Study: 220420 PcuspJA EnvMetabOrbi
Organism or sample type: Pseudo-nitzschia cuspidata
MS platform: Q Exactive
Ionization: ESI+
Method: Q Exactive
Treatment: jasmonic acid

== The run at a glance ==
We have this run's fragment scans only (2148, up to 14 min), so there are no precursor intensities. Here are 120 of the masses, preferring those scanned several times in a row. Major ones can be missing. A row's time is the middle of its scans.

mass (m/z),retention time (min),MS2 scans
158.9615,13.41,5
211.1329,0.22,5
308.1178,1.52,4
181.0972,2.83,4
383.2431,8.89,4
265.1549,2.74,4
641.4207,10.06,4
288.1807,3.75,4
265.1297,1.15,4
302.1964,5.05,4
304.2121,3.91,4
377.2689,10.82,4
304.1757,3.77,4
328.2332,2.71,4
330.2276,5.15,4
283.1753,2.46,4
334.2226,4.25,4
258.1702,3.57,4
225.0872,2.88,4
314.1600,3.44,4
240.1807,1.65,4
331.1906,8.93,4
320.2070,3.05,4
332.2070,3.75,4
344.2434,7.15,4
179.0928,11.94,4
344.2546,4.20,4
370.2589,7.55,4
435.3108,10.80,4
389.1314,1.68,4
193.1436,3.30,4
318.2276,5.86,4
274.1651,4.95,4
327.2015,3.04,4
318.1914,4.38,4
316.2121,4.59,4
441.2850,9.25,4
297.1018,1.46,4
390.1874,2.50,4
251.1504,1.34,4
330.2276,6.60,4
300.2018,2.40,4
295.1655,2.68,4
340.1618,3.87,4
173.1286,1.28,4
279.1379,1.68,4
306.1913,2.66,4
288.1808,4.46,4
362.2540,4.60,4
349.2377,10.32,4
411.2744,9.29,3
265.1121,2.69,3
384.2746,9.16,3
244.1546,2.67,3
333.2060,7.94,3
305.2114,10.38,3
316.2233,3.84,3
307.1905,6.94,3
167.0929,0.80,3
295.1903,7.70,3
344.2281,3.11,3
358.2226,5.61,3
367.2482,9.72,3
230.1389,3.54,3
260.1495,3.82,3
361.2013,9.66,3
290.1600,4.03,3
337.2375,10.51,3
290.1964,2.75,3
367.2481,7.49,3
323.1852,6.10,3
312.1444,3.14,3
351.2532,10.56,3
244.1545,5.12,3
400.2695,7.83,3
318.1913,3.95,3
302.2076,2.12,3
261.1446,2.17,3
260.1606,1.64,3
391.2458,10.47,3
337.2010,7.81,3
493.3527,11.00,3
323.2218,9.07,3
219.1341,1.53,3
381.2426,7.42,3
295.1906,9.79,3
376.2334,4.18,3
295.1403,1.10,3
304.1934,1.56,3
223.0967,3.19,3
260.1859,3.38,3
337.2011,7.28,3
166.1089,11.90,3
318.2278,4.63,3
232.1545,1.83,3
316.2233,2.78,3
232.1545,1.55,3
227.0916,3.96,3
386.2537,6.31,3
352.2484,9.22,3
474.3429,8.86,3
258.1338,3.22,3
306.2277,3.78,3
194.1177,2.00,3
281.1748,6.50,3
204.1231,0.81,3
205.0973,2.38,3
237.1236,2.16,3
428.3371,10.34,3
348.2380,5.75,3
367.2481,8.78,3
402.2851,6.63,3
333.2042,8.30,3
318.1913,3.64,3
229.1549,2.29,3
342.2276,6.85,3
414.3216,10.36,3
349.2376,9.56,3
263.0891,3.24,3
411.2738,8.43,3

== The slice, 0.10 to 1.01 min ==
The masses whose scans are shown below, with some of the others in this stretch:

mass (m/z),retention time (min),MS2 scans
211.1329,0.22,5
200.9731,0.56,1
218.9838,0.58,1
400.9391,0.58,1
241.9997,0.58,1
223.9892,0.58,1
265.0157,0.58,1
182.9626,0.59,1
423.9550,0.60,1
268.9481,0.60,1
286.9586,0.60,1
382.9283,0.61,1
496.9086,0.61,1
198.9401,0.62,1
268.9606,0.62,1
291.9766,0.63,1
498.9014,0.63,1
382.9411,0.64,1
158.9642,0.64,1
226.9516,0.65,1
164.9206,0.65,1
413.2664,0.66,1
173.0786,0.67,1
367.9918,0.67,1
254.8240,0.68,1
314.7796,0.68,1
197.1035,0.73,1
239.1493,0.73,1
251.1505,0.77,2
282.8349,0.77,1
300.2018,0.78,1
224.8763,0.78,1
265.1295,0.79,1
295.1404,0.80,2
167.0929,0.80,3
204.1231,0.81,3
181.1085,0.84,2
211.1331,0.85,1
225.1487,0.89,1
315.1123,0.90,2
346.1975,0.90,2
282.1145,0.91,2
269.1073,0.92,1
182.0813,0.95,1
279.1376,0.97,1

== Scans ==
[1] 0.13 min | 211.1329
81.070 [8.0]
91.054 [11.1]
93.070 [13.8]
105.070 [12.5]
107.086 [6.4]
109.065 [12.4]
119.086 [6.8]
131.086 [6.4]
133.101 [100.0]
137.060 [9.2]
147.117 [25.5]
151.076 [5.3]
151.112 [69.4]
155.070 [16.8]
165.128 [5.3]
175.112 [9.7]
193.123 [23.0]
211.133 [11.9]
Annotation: Jasmonic acid, C12H18O3, [M+H]+, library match (level 2). SMILES C1CC(=O)C(CC=CCC)C1CC(=O)O.
Annotated peaks: 81.070: C6H9+; 91.054: C7H7+; 93.070: C7H9+; 105.070: C8H9+; 107.086: C8H11+; 109.065: C7H9O+; 119.086: C9H11+ (C3H8O3 lost); 131.086: C10H11+; 137.060: C8H9O2+ (C4H10O lost); 147.117: C11H15+ (CH2O2 + H2O lost); 151.076: C9H11O2+ (C3H8O lost); 151.112: C10H15O+ (*C1CCC(=O)C1CC=CCC); 155.070: C8H11O3+ (*CC1C(=O)CCC1CC(=O)O); 165.128: C11H17O+ (CH2O2 lost); 175.112: C12H15O+ (2 H2O lost); 193.123: C12H17O2+ (H2O lost); 211.133: C12H19O3+ (precursor)

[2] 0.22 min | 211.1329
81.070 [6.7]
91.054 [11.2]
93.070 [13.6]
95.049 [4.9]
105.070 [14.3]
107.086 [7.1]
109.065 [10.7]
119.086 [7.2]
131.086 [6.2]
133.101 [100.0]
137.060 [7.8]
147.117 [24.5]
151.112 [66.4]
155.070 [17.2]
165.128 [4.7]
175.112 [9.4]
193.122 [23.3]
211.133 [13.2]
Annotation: Jasmonic acid, C12H18O3, [M+H]+, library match (level 2). SMILES C1(=O)CCC(CC(=O)O)C1CC=CCC Isomers are not excluded.
Annotated peaks: 81.070: C6H9+; 91.054: C7H7+; 93.070: C7H9+; 95.049: C6H7O+; 105.070: C8H9+; 107.086: C8H11+; 109.065: C7H9O+; 119.086: C9H11+ (C3H8O3 lost); 131.086: C10H11+; 137.060: C8H9O2+ (C4H10O lost); 147.117: C11H15+ (CH2O2 + H2O lost); 151.112: C10H15O+ (*C1CCC(=O)C1CC=CCC); 155.070: C8H11O3+ (*CC1C(=O)CCC1CC(=O)O); 165.128: C11H17O+ (CH2O2 lost); 175.112: C12H15O+ (2 H2O lost); 193.122: C12H17O2+ (H2O lost); 211.133: C12H19O3+ (precursor)

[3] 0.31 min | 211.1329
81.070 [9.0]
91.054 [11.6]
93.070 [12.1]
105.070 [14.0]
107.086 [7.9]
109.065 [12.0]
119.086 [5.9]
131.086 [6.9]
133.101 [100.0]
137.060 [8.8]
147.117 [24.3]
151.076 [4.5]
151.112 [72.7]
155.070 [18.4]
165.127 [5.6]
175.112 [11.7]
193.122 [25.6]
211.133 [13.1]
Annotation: Putatively Jasmonic acid (C12H18O3, [M+H]+): CCC=CCC1C(=O)CCC1CC(=O)O No standard was run, so an isomer is possible.
Annotated peaks: 81.070: C6H9+; 91.054: C7H7+; 93.070: C7H9+; 105.070: C8H9+; 107.086: C8H11+; 109.065: C7H9O+; 119.086: C9H11+ (C3H8O3 lost); 131.086: C10H11+; 137.060: C8H9O2+ (C4H10O lost); 147.117: C11H15+ (CH2O2 + H2O lost); 151.076: C9H11O2+ (C3H8O lost); 151.112: C10H15O+ (*C1CCC(=O)C1CC=CCC); 155.070: C8H11O3+ (*CC1C(=O)CCC1CC(=O)O); 165.127: C11H17O+ (CH2O2 lost); 175.112: C12H15O+ (2 H2O lost); 193.122: C12H17O2+ (H2O lost); 211.133: C12H19O3+ (precursor)

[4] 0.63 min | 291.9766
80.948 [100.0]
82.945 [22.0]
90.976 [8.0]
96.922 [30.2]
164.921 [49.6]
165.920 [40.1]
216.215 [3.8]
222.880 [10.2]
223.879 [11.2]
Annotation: Likely inorganic or metal-containing ion. Confidence 0.80.

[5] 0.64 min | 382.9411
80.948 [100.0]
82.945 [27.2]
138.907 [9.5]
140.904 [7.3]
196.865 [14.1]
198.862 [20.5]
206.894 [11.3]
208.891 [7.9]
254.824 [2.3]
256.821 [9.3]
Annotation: Likely inorganic or metal-containing ion. Confidence 0.80.

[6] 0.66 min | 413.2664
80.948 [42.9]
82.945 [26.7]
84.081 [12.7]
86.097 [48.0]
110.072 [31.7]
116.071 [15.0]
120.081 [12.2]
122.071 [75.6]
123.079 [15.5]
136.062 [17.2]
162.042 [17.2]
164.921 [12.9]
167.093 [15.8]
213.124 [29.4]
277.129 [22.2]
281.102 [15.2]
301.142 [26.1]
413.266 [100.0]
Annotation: By mass alone: 167.093 C7H11N4O+, 162.042 C6H4N5O+, 136.062 C5H6N5+, 122.071 C6H8N3+, 120.081 C8H10N+, 116.071 C5H10NO2+, 110.072 C5H8N3+, 86.097 C5H12N+, 84.081 C5H10N+. Commonly read as 136.062 (protonated adenine), 120.081 (phenylalanine immonium), 110.072 (histidine immonium), though other structures fit. No confident formula. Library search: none.

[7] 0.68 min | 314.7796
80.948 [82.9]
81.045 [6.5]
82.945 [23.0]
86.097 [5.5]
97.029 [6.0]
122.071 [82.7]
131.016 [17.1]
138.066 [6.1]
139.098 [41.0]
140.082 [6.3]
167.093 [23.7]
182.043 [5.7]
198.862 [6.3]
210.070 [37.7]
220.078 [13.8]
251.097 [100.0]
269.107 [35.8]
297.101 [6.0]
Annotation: By mass alone: 97.029 C5H5O2+, 86.097 C5H12N+, 81.045 C4H5N2+. No confident formula. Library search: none.

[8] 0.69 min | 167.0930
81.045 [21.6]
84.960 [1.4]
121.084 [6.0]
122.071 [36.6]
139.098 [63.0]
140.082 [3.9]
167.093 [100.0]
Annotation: The ion is C7H11N4O+. Confidence 1.00.
Annotated peaks: 81.045: C4H5N2+ (C3H6N2O lost); 122.071: C6H8N3+ (CH3NO lost); 139.098: C6H11N4+ (CO lost); 140.082: C6H10N3O+ (HCN lost); 167.093: C7H11N4O+ (precursor)

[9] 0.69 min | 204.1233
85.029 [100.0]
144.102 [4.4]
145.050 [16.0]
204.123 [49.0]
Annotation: The ion is C9H18NO4+. Confidence 1.00.
Annotated peaks: 85.029: C4H5O2+; 144.102: C7H14NO2+ (C2H4O2 lost); 145.050: C6H9O4+ (C3H9N lost); 204.123: C9H18NO4+ (precursor)

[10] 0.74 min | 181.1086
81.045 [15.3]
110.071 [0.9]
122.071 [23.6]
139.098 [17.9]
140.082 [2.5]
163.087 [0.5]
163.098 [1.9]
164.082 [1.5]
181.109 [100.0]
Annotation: The ion is C8H13N4O+. Confidence 1.00. Likely class: Diazines.
Annotated peaks: 81.045: C4H5N2+; 110.071: C5H8N3+ (C3H5NO lost); 122.071: C6H8N3+ (C2H5NO lost); 139.098: C6H11N4+ (C2H2O lost); 140.082: C6H10N3O+ (C2H3N lost); 163.098: C8H11N4+ (H2O lost); 164.082: C8H10N3O+ (NH3 lost); 181.109: C8H13N4O+ (precursor)

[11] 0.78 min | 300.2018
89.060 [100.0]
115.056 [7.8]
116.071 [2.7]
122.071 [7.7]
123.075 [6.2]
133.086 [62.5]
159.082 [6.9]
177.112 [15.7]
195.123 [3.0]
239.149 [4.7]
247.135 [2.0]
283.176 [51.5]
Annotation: Hexaethylene glycol, OCCOCCOCCOCCOCCOCCO or a close isomer (C12H26O7, [M+NH4]+). Confidence 0.93.
Annotated peaks: 89.060: C4H9O2+; 239.149: C10H23O6+ (C2H7NO lost); 283.176: C12H27O7+ (NH3 lost)
Structure candidates for C12H26O7 [M+NH4]+, most likely first: Hexaethylene glycol, OCCOCCOCCOCCOCCOCCO, p=0.46; something else, p=0.54

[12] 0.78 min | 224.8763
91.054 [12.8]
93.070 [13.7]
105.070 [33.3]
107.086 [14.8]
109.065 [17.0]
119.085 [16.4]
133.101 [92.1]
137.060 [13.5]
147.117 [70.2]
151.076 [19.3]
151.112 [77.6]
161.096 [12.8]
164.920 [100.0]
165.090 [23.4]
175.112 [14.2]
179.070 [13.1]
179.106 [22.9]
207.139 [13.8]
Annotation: No confident formula. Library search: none.

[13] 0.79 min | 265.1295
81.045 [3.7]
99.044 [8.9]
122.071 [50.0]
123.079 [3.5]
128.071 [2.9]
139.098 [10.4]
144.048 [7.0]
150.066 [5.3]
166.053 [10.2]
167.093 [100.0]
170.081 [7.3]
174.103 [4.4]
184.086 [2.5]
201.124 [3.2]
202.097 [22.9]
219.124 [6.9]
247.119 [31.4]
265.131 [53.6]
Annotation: The ion is C12H17N4O3+. Confidence 1.00.
Annotated peaks: 99.044: C5H7O2+; 122.071: C6H8N3+; 139.098: C6H11N4+; 150.066: C7H8N3O+; 166.053: C11H6N2+•; 167.093: C7H11N4O+ (C5H6O2 lost); 170.081: C8H12NO3+ (C4H5N3 lost); 174.103: C10H12N3+ (C2H5NO3 lost); 202.097: C11H12N3O+ (CH5NO2 lost); 219.124: C11H15N4O+ (CH2O2 lost); 247.119: C12H15N4O2+ (H2O lost); 265.131: C12H17N4O3+ (precursor)

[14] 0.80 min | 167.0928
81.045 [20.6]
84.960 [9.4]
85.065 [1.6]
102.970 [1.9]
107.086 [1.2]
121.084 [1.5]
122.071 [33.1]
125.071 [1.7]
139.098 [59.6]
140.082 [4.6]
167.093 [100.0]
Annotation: The ion is C7H11N4O+. Confidence 1.00.
Annotated peaks: 81.045: C4H5N2+ (C3H6N2O lost); 122.071: C6H8N3+ (CH3NO lost); 139.098: C6H11N4+ (CO lost); 140.082: C6H10N3O+ (HCN lost); 167.093: C7H11N4O+ (precursor)

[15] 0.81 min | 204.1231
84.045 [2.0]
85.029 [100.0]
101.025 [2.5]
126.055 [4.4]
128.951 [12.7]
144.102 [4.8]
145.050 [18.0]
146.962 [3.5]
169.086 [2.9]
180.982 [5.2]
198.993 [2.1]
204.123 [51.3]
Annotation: Best structure, with high confidence: Acetylcarnitine, CC(=O)OC(CC(=O)O)C[N+](C)(C)C (C9H18NO4, [M]+). Confidence 0.94.
Annotated peaks: 85.029: C4H5O2+ acylcarnitine marker; 126.055: C6H8NO2+; 144.102: C7H14NO2+ (C2H4O2 lost); 145.050: C6H9O4+ (*CC(CC(=O)O)OC(C)=O); 204.123: C9H18NO4+ (precursor)
Structure candidates for C9H18NO4 [M]+, most likely first: Acetylcarnitine, CC(=O)OC(CC(=O)O)C[N+](C)(C)C, p=0.94; something else, p=0.06

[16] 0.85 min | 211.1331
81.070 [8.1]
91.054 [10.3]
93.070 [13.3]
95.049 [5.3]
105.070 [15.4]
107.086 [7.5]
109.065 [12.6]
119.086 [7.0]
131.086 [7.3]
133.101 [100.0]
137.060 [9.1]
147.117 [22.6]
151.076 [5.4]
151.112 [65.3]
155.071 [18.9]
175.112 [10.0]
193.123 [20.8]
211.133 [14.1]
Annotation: [M+H]+ of Jasmonic acid (C12H18O3); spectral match. CCC=CCC1C(=O)CCC1CC(=O)O.
Annotated peaks: 81.070: C6H9+; 91.054: C7H7+; 93.070: C7H9+; 95.049: C6H7O+; 105.070: C8H9+; 107.086: C8H11+; 109.065: C7H9O+; 119.086: C9H11+ (C3H8O3 lost); 131.086: C10H11+; 137.060: C8H9O2+ (C4H10O lost); 147.117: C11H15+ (CH2O2 + H2O lost); 151.076: C9H11O2+ (C3H8O lost); 151.112: C10H15O+ (*C1CCC(=O)C1CC=CCC); 155.071: C8H11O3+ (*CC1C(=O)CCC1CC(=O)O); 175.112: C12H15O+ (2 H2O lost); 193.123: C12H17O2+ (H2O lost); 211.133: C12H19O3+ (precursor)

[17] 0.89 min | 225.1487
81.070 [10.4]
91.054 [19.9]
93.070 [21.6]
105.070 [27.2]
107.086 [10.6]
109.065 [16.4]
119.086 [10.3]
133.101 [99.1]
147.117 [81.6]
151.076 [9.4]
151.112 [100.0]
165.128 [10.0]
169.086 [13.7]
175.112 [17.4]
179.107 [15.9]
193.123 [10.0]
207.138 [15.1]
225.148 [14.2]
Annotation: Likely formula C13H20O3 ([M+H]+, ion C13H21O3+). Confidence 0.96.
Annotated peaks: 81.070: C6H9+; 91.054: C7H7+; 93.070: C7H9+; 105.070: C8H9+; 107.086: C8H11+; 109.065: C7H9O+; 119.086: C9H11+; 147.117: C11H15+ (C2H6O3 lost); 151.076: C9H11O2+ (C4H10O lost); 151.112: C10H15O+ (C3H6O2 lost); 165.128: C11H17O+ (C2H4O2 lost); 169.086: C9H13O3+ (C4H8 lost); 175.112: C12H15O+; 179.107: C11H15O2+ (C2H6O lost); 193.123: C12H17O2+ (CH4O lost); 207.138: C13H19O2+ (H2O lost); 225.148: C13H21O3+ (precursor)
Structure candidates for C13H20O3 [M+H]+, most likely first: Methyl jasmonate, CCC=CCC1C(=O)CCC1CC(=O)OC, p=0.44; something else, p=0.56

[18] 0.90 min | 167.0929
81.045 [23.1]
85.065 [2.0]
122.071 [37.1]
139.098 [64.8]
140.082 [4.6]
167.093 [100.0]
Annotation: The ion is C7H11N4O+. Confidence 1.00.
Annotated peaks: 81.045: C4H5N2+ (C3H6N2O lost); 122.071: C6H8N3+ (CH3NO lost); 139.098: C6H11N4+ (CO lost); 140.082: C6H10N3O+ (HCN lost); 167.093: C7H11N4O+ (precursor)

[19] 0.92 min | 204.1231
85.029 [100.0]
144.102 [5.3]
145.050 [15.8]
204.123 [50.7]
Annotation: The ion is C9H18NO4+. Confidence 1.00. Likely class: Carboxylic acids and derivatives.
Annotated peaks: 85.029: C4H5O2+; 144.102: C7H14NO2+ (C2H4O2 lost); 145.050: C6H9O4+ (C3H9N lost); 204.123: C9H18NO4+ (precursor)

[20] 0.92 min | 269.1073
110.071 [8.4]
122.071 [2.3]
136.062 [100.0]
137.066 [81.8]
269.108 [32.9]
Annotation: By mass alone: 110.071 C5H8N3+. No confident formula. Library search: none.

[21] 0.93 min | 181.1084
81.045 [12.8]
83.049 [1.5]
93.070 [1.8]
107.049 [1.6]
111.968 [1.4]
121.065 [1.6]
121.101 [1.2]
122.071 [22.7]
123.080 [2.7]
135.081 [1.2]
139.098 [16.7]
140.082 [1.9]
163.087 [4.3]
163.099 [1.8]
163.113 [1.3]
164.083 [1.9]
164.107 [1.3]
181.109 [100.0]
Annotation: The ion is C8H13N4O+. Confidence 1.00. Likely class: Diazines.
Annotated peaks: 81.045: C4H5N2+; 122.071: C6H8N3+ (C2H5NO lost); 139.098: C6H11N4+ (C2H2O lost); 140.082: C6H10N3O+ (C2H3N lost); 163.099: C8H11N4+ (H2O lost); 164.083: C8H10N3O+ (NH3 lost); 181.109: C8H13N4O+ (precursor)

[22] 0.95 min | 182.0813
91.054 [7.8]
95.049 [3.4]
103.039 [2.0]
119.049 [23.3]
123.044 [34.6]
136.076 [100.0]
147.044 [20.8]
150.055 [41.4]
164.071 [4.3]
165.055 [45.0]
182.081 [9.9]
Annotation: The ion is C9H12NO3+. Confidence 1.00.
Annotated peaks: 91.054: C7H7+ (C2H5NO3 lost); 119.049: C8H7O+ (CH5NO2 lost); 123.044: C7H7O2+ (C2H5NO lost); 136.076: C8H10NO+ (CH2O2 lost); 147.044: C9H7O2+ (H2O + NH3 lost); 150.055: C8H8NO2+ (CH4O lost); 164.071: C9H10NO2+ (H2O lost); 165.055: C9H9O3+ (NH3 lost); 182.081: C9H12NO3+ (precursor)

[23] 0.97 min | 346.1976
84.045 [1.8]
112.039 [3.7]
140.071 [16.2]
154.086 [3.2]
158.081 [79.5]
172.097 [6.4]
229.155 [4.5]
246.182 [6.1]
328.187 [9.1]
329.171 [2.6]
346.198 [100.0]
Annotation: Likely formula C15H27N3O6 ([M+H]+, ion C15H28N3O6+). Confidence 1.00.
Annotated peaks: 112.039: C5H6NO2+; 140.071: C7H10NO2+; 158.081: C7H12NO3+; 172.097: C8H14NO3+; 229.155: C11H21N2O3+; 246.182: C11H24N3O3+; 328.187: C15H26N3O5+ (H2O lost); 346.198: C15H28N3O6+ (precursor)
Structure candidates for C15H27N3O6 [M+H]+, most likely first: O=C(O)CCC(=O)NCCCCNCCCNC(=O)CCC(=O)O (in silico), p=0.22; something else, p=0.78

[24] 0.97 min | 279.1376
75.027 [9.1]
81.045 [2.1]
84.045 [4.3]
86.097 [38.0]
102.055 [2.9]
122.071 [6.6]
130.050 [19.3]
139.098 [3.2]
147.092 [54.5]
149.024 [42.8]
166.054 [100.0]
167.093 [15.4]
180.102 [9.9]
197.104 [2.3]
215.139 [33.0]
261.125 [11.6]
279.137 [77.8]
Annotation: Likely formula C11H22N2O4S ([M+H]+, ion C11H23N2O4S+). Confidence 0.92.
Annotated peaks: 75.027: C3H7S+; 84.045: C4H6NO+; 86.097: C5H12N+; 130.050: C5H8NO3+; 147.092: C9H11N2+; 149.024: C8H5O3+; 166.054: C5H12NO3S+; 180.102: C10H14NO2+; 215.139: C10H19N2O3+ (CH4OS lost); 279.137: C11H23N2O4S+ (precursor)
Structure candidates for C11H22N2O4S [M+H]+, most likely first: Ile-Met(O), CCC(C)C(N)C(=O)NC(CC[S+](C)[O-])C(=O)O, p=0.39; CC(C)CC(N)C(=O)NC(CCS(C)=O)C(=O)O, p=0.18; something else, p=0.43

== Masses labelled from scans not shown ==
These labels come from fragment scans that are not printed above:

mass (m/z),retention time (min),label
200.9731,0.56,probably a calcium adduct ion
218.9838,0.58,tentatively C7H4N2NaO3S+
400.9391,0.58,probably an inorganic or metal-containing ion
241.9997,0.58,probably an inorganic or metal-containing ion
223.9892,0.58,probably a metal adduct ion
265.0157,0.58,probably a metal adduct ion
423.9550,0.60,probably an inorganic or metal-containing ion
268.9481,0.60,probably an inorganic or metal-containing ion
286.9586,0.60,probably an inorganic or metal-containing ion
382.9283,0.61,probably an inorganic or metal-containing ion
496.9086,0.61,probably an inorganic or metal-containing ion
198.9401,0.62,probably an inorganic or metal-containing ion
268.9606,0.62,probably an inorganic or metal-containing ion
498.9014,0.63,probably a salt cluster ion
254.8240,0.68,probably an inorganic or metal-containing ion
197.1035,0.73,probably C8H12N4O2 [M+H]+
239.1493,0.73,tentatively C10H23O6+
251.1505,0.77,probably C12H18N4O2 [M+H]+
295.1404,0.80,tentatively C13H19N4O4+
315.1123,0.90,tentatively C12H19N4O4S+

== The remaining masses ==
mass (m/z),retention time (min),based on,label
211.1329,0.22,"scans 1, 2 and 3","putatively Jasmonic acid, C12H18O3 [M+H]+"
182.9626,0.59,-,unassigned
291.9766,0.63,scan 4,probably an inorganic or metal-containing ion
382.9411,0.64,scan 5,probably an inorganic or metal-containing ion
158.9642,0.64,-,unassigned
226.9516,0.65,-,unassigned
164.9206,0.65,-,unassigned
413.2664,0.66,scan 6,unassigned
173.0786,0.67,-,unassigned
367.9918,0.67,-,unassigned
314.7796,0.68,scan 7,unassigned
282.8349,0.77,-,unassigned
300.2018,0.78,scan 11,"Hexaethylene glycol or an isomer, C12H26O7 [M+NH4]+, usually a lab contaminant"
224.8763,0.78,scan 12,unassigned
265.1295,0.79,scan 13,C12H17N4O3+
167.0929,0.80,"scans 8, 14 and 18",C7H11N4O+
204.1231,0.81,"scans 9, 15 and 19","Acetylcarnitine, C9H18NO4 [M]+"
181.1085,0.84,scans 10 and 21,C8H13N4O+
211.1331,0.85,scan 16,"putatively Jasmonic acid, C12H18O3 [M+H]+"
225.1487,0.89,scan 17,probably C13H20O3 [M+H]+
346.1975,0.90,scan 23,probably C15H27N3O6 [M+H]+
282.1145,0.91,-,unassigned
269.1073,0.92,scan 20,unassigned
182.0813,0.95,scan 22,C9H12NO3+
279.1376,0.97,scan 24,probably C11H22N2O4S [M+H]+